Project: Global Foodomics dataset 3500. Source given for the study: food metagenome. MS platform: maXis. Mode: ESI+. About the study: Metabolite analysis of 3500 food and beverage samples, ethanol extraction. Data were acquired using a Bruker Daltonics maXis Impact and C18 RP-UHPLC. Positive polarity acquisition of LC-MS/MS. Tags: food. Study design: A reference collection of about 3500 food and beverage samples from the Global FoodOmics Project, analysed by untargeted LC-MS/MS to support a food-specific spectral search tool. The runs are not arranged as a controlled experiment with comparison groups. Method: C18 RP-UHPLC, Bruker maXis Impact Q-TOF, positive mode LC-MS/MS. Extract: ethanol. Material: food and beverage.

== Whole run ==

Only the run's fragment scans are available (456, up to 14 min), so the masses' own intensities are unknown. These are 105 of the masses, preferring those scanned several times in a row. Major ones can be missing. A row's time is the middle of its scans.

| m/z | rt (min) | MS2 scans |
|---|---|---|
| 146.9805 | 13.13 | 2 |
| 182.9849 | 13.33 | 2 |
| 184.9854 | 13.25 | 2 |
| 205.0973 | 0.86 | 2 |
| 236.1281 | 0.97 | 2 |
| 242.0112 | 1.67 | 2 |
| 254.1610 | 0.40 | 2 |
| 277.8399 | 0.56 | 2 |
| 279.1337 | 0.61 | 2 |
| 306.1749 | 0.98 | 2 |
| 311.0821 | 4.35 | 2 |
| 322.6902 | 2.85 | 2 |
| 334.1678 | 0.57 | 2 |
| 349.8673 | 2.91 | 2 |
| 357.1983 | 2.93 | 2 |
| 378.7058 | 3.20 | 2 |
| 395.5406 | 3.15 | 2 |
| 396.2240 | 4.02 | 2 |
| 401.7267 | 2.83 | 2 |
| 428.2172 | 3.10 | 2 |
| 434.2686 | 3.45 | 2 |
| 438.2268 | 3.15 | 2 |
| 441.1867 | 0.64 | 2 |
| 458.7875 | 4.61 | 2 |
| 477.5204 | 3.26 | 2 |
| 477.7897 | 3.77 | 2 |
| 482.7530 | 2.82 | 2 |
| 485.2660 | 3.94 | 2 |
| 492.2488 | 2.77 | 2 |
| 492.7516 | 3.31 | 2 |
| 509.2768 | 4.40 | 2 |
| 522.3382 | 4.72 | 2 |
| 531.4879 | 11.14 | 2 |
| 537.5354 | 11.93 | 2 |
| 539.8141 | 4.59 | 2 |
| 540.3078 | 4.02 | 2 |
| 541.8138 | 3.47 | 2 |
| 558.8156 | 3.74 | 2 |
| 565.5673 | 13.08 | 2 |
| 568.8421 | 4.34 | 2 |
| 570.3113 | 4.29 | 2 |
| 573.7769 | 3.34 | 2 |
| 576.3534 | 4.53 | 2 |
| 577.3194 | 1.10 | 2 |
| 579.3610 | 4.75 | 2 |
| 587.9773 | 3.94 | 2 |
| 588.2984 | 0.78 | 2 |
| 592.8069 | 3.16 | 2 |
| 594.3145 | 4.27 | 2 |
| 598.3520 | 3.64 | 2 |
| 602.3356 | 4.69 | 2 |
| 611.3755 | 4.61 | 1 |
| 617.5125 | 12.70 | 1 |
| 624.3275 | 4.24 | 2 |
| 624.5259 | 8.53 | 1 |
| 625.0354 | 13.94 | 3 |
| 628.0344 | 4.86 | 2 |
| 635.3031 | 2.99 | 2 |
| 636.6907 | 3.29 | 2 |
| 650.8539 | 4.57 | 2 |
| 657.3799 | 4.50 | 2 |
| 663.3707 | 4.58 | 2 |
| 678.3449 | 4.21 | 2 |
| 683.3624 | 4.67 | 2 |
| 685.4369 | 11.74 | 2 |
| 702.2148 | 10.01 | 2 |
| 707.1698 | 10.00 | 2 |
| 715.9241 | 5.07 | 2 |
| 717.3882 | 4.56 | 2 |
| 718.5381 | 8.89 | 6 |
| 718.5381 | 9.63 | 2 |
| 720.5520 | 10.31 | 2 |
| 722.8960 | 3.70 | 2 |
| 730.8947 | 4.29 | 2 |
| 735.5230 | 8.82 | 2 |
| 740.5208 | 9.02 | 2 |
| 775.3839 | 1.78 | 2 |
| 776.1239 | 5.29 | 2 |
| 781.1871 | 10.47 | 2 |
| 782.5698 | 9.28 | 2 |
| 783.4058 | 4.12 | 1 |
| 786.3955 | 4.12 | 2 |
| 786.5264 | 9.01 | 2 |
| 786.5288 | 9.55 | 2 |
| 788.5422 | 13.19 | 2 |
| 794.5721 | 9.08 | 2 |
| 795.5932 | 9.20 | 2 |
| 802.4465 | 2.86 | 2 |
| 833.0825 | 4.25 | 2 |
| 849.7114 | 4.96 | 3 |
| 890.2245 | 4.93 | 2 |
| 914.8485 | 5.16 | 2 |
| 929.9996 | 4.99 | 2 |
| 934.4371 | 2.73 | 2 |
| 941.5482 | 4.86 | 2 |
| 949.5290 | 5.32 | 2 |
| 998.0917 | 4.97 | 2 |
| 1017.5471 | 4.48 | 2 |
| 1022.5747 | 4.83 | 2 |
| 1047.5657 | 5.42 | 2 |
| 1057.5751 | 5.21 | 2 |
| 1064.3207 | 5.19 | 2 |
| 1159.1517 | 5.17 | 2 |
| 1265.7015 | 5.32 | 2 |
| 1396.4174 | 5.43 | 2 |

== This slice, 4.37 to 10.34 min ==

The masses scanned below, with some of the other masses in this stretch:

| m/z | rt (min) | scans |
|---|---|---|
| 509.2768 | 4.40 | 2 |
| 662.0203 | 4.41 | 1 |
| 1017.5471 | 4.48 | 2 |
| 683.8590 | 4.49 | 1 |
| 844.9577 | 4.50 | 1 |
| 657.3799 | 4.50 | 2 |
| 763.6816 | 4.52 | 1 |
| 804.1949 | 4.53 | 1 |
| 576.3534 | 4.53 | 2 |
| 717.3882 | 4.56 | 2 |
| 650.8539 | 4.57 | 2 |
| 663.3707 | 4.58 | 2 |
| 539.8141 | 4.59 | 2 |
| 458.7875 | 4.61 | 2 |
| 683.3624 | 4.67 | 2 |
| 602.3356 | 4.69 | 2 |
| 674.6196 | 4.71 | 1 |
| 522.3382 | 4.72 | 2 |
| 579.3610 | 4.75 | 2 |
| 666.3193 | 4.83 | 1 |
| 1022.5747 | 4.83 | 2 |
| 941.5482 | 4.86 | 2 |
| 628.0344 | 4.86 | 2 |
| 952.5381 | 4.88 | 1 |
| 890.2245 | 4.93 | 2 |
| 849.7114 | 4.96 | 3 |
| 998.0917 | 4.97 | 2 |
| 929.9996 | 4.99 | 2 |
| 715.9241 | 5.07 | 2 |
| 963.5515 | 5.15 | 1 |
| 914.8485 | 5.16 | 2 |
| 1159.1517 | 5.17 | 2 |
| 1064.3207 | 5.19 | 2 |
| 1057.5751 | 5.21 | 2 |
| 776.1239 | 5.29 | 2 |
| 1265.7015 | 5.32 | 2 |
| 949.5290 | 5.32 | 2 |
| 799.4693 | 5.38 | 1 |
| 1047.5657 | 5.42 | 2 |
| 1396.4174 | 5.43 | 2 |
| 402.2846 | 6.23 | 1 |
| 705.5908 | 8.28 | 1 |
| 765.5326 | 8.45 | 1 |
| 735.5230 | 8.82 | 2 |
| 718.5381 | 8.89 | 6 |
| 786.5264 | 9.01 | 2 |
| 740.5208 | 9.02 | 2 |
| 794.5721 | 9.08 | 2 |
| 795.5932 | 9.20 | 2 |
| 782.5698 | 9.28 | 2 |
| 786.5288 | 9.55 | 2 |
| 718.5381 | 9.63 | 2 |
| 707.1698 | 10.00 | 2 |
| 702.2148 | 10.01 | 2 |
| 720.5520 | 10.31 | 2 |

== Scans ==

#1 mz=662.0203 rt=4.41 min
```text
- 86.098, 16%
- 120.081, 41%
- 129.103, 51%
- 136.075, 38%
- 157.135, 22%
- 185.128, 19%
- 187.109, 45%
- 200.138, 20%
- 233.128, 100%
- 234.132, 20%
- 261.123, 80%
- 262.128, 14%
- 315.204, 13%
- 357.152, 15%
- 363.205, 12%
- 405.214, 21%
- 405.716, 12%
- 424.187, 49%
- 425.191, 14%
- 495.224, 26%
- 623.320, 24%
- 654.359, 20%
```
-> Low-mass fragments fit 157.135 C8H17N2O+, 129.103 C6H13N2O+, 120.081 C8H10N+. Commonly read as 120.081 (phenylalanine immonium), though other structures fit.

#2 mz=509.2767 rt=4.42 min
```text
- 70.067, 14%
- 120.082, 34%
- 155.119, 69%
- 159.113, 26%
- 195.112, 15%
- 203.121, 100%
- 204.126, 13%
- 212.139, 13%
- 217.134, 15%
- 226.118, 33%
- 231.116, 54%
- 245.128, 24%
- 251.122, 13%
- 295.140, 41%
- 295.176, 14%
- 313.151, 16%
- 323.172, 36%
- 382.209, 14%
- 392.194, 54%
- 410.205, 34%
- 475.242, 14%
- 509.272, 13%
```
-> Low-mass fragments fit 159.113 C7H15N2O2+, 155.119 C8H15N2O+.

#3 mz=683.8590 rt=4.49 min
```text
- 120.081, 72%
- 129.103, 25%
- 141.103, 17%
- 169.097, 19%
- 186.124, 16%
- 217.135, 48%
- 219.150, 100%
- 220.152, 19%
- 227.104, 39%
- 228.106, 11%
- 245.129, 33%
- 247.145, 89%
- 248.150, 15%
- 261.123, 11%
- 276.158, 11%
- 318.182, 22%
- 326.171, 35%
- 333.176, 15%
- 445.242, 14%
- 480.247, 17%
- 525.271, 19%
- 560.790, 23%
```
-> Low-mass fragments fit 141.103 C7H13N2O+, 129.103 C6H13N2O+, 120.081 C8H10N+. Commonly read as 120.081 (phenylalanine immonium), though other structures fit.

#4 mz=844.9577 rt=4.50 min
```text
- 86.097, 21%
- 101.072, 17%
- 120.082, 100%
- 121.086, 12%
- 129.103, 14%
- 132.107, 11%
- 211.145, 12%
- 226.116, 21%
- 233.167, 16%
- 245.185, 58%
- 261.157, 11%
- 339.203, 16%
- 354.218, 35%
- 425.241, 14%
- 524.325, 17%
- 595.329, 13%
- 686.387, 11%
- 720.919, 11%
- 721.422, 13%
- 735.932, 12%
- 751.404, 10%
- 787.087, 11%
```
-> Low-mass fragments fit 129.103 C6H13N2O+, 120.082 C8H10N+, 86.097 C5H12N+. Commonly read as 120.082 (phenylalanine immonium), 86.097 (leucine or isoleucine immonium), though other structures fit.

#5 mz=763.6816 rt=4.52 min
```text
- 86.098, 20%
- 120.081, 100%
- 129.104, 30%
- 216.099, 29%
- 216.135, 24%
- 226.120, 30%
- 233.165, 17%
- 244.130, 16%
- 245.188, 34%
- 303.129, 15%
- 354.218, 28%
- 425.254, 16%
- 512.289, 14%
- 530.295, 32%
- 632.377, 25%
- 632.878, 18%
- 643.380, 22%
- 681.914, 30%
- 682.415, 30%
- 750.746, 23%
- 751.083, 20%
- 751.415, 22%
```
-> Low-mass fragments fit 120.081 C8H10N+. Commonly read as 120.081 (phenylalanine immonium), though other structures fit.

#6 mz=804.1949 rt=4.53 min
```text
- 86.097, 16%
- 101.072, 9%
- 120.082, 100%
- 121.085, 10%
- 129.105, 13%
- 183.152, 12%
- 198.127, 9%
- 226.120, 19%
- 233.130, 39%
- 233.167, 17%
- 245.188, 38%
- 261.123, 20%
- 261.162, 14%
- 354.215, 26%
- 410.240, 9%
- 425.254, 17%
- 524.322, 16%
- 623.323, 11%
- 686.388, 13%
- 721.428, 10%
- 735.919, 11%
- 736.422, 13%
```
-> Low-mass fragments fit 86.097 C5H12N+. Commonly read as 86.097 (leucine or isoleucine immonium), though other structures fit.

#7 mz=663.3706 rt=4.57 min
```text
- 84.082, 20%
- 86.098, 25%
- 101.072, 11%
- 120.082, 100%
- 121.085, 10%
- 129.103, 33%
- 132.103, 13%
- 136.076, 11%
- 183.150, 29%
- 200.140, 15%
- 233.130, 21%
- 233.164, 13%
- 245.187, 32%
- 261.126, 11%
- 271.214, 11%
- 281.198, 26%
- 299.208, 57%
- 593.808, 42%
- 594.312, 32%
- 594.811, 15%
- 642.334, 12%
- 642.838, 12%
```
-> Low-mass fragments fit 136.076 C8H10NO+, 132.103 C6H14NO2+, 129.103 C6H13N2O+.

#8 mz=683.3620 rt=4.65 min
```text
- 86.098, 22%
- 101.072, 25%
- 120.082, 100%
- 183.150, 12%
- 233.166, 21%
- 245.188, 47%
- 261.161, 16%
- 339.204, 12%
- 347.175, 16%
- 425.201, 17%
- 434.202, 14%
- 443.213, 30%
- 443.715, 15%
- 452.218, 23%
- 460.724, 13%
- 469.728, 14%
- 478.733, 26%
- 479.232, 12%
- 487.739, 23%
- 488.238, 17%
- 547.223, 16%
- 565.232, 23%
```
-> Ion C38H45F2N8O2+; neutral C38H44F2N8O2, RDBE 20; structure open.
Peaks:
- 101.072 C4H9N2O+
- 183.150 C10H19N2O+
- 245.188 C10H22FN6+
- 339.204 C17H23N8+
- 565.232 C33H29F2N5O2+•

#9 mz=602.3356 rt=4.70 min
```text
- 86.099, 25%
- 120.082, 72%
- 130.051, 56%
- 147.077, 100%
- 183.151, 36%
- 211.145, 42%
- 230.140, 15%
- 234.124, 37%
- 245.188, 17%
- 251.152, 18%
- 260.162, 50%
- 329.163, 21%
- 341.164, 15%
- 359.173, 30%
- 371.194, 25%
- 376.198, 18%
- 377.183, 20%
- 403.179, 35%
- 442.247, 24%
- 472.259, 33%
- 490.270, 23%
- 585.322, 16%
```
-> Low-mass fragments fit 130.051 C5H8NO3+, 120.082 C8H10N+. Commonly read as 120.082 (phenylalanine immonium), though other structures fit.

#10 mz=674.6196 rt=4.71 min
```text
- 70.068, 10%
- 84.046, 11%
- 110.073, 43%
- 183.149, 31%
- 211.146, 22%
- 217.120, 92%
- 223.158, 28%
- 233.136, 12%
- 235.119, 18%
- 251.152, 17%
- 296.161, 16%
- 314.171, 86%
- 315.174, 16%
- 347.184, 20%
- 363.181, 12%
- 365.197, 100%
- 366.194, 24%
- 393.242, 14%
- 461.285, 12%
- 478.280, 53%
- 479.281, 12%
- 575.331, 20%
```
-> Not annotated.

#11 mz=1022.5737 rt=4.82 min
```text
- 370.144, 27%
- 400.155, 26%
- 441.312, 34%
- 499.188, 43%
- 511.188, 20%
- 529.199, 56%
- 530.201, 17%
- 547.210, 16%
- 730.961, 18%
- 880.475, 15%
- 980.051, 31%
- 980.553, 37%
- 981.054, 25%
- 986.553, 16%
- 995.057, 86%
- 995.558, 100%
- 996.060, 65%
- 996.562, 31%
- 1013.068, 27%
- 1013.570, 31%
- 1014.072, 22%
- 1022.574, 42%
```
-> Neutral losses: 2 H2O to 986.553.

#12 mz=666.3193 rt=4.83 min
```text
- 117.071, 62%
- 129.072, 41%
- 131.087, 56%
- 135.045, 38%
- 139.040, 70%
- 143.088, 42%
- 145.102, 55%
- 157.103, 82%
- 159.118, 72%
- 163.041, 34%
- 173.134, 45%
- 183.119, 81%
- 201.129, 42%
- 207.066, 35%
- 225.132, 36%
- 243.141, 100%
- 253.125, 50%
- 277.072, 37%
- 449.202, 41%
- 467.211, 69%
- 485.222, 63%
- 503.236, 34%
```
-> Low-mass fragments fit 173.134 C13H17+, 145.102 C11H13+.

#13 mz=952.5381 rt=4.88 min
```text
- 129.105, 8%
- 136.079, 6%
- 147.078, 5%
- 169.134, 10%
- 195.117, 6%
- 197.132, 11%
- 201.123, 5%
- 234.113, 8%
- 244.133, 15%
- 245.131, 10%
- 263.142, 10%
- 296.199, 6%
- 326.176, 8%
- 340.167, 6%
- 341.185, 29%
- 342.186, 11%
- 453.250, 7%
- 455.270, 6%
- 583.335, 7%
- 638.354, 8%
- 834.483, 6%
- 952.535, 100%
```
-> Low-mass fragments fit 169.134 C9H17N2O+.

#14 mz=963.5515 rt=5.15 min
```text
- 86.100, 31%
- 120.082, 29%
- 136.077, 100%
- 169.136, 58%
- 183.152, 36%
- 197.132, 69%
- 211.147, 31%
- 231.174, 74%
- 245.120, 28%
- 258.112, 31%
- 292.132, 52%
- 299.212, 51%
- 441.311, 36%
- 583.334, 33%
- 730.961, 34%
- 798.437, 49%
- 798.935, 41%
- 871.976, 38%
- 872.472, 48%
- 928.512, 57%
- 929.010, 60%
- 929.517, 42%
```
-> Neutral losses: H2O + NH3 to 928.512. Low-mass fragments fit 120.082 C8H10N+. Commonly read as 120.082 (phenylalanine immonium), though other structures fit.

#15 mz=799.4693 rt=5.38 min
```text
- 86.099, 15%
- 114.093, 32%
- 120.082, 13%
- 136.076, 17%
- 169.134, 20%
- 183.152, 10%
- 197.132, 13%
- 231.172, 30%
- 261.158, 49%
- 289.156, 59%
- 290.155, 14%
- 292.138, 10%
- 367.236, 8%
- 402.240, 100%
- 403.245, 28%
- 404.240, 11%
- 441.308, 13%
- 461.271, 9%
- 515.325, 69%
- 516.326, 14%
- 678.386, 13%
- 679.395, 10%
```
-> Low-mass fragments fit 136.076 C8H10NO+. Commonly read as 136.076 (tyrosine immonium), though other structures fit.

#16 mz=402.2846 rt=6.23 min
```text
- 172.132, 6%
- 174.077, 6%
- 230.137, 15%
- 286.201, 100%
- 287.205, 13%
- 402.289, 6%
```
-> [M+H]+ of C21H39NO6; best candidate, uncertain: butyl 3-[bis(3-butoxy-3-oxopropyl)amino]propanoate, CCCCOC(=O)CCN(CCC(=O)OCCCC)CCC(=O)OCCCC.
Ranked candidates for C21H39NO6 [M+H]+:
- butyl 3-[bis(3-butoxy-3-oxopropyl)amino]propanoate, CCCCOC(=O)CCN(CCC(=O)OCCCC)CCC(=O)OCCCC, p=54%
- CC(C)COC(=O)CCN(CCC(=O)OCC(C)C)CCC(=O)OCC(C)C, p=9%
- other, p=37%
Peaks:
- 174.077 C7H12NO4+
- 286.201 C15H28NO4+
- 402.289 C21H40NO6+ (precursor)

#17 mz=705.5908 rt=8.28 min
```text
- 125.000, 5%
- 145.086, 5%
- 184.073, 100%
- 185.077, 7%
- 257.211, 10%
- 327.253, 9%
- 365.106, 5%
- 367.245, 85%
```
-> [M+H]+ of SM 34:0;O2, C39H81N2O6P (rule-based lipid annotation).
Peaks:
- 125.000 C2H6O4P+
- 145.086 C7H13O3+
- 184.073 C5H15NO4P+
- 257.211 C15H29O3+

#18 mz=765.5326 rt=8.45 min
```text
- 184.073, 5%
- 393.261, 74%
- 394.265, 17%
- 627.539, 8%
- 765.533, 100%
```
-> [M+Na]+ of C38H78O13; a weak lead is CCCCCCCCCCCCCCOCCOCCOCCOCCOCCOCCOCCOCCOCCOCCOCCOCCO or something close to it. This ion alone may not settle the call.

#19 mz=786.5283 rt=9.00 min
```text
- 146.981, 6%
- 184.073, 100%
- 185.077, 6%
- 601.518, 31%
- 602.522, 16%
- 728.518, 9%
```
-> Lipid PS 36:3 (C42H76NO10P, [M+H]+); chains and positions are not fixed.
Peaks:
- 184.073 C5H15NO4P+
- 601.518 C39H69O4+

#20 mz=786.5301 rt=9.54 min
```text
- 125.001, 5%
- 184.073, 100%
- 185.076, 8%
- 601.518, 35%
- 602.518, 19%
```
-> phosphatidylserine; PS 36:3; C42H76NO10P; [M+H]+.
Peaks:
- 601.518 C39H69O4+

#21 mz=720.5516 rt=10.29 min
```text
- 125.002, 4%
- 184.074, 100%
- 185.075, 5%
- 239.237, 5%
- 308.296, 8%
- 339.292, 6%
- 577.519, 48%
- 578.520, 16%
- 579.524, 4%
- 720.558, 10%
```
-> Fragments are those of a phosphatidylcholine. Mass fits PC 31:0, C39H78NO8P, as [M+H]+. Sum composition; the individual chains are not resolved.
Peaks:
- 184.074 C5H15NO4P+
- 239.237 C16H31O+
- 308.296 C20H38NO+
- 577.519 C37H69O4+
- 720.558 C39H79NO8P+ (precursor)

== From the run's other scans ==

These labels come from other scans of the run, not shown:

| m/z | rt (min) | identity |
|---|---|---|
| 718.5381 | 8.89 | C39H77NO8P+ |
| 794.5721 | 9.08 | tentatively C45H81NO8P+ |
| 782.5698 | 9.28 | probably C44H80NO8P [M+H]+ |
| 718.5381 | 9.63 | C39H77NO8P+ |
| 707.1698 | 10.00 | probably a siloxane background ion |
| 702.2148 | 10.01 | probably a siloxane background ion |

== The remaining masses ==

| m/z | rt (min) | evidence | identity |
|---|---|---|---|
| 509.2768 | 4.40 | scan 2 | unlabelled |
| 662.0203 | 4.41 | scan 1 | unlabelled |
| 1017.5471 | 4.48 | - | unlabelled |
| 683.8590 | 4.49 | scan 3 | unlabelled |
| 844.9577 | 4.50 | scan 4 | unlabelled |
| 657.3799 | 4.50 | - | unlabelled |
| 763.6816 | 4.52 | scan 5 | unlabelled |
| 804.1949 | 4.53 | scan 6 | unlabelled |
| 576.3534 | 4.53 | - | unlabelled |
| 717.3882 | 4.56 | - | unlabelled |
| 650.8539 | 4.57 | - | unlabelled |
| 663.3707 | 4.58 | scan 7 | unlabelled |
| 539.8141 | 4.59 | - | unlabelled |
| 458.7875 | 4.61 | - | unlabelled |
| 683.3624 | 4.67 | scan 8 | C38H45F2N8O2+ |
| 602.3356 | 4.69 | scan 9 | unlabelled |
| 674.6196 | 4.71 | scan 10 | unlabelled |
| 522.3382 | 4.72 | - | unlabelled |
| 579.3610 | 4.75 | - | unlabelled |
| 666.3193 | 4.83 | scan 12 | unlabelled |
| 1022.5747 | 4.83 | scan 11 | unlabelled |
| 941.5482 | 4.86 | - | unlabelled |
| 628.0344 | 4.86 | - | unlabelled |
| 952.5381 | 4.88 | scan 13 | unlabelled |
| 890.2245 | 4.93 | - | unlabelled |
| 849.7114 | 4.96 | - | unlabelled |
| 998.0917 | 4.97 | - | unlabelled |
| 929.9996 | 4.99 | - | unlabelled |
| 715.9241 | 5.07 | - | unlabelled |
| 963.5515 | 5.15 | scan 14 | unlabelled |
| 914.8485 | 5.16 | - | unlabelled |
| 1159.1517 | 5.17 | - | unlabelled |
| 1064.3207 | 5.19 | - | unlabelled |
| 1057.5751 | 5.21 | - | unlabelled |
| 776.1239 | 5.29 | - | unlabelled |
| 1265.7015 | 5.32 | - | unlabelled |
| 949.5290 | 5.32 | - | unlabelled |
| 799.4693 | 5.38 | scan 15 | unlabelled |
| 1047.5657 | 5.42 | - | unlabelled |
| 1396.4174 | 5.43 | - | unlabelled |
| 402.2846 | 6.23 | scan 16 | tentatively butyl 3-[bis(3-butoxy-3-oxopropyl)amino]propanoate, C21H39NO6 [M+H]+, usually a lab contaminant |
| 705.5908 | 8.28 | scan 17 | SM 34:0;O2, C39H81N2O6P [M+H]+ |
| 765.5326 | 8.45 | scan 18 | tentatively CCCCCCCCCCCCCCOCCOCCOCCOCCOCCOCCOCCOCCOCCOCCOCCOCCO or an isomer, C38H78O13 [M+Na]+, usually a lab contaminant |
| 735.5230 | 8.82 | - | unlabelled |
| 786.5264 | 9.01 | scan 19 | PS 36:3, C42H76NO10P [M+H]+ |
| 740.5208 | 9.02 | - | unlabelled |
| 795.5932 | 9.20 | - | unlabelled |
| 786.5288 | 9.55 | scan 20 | PS 36:3, C42H76NO10P [M+H]+ |
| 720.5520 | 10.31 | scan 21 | PC 31:0, C39H78NO8P [M+H]+ |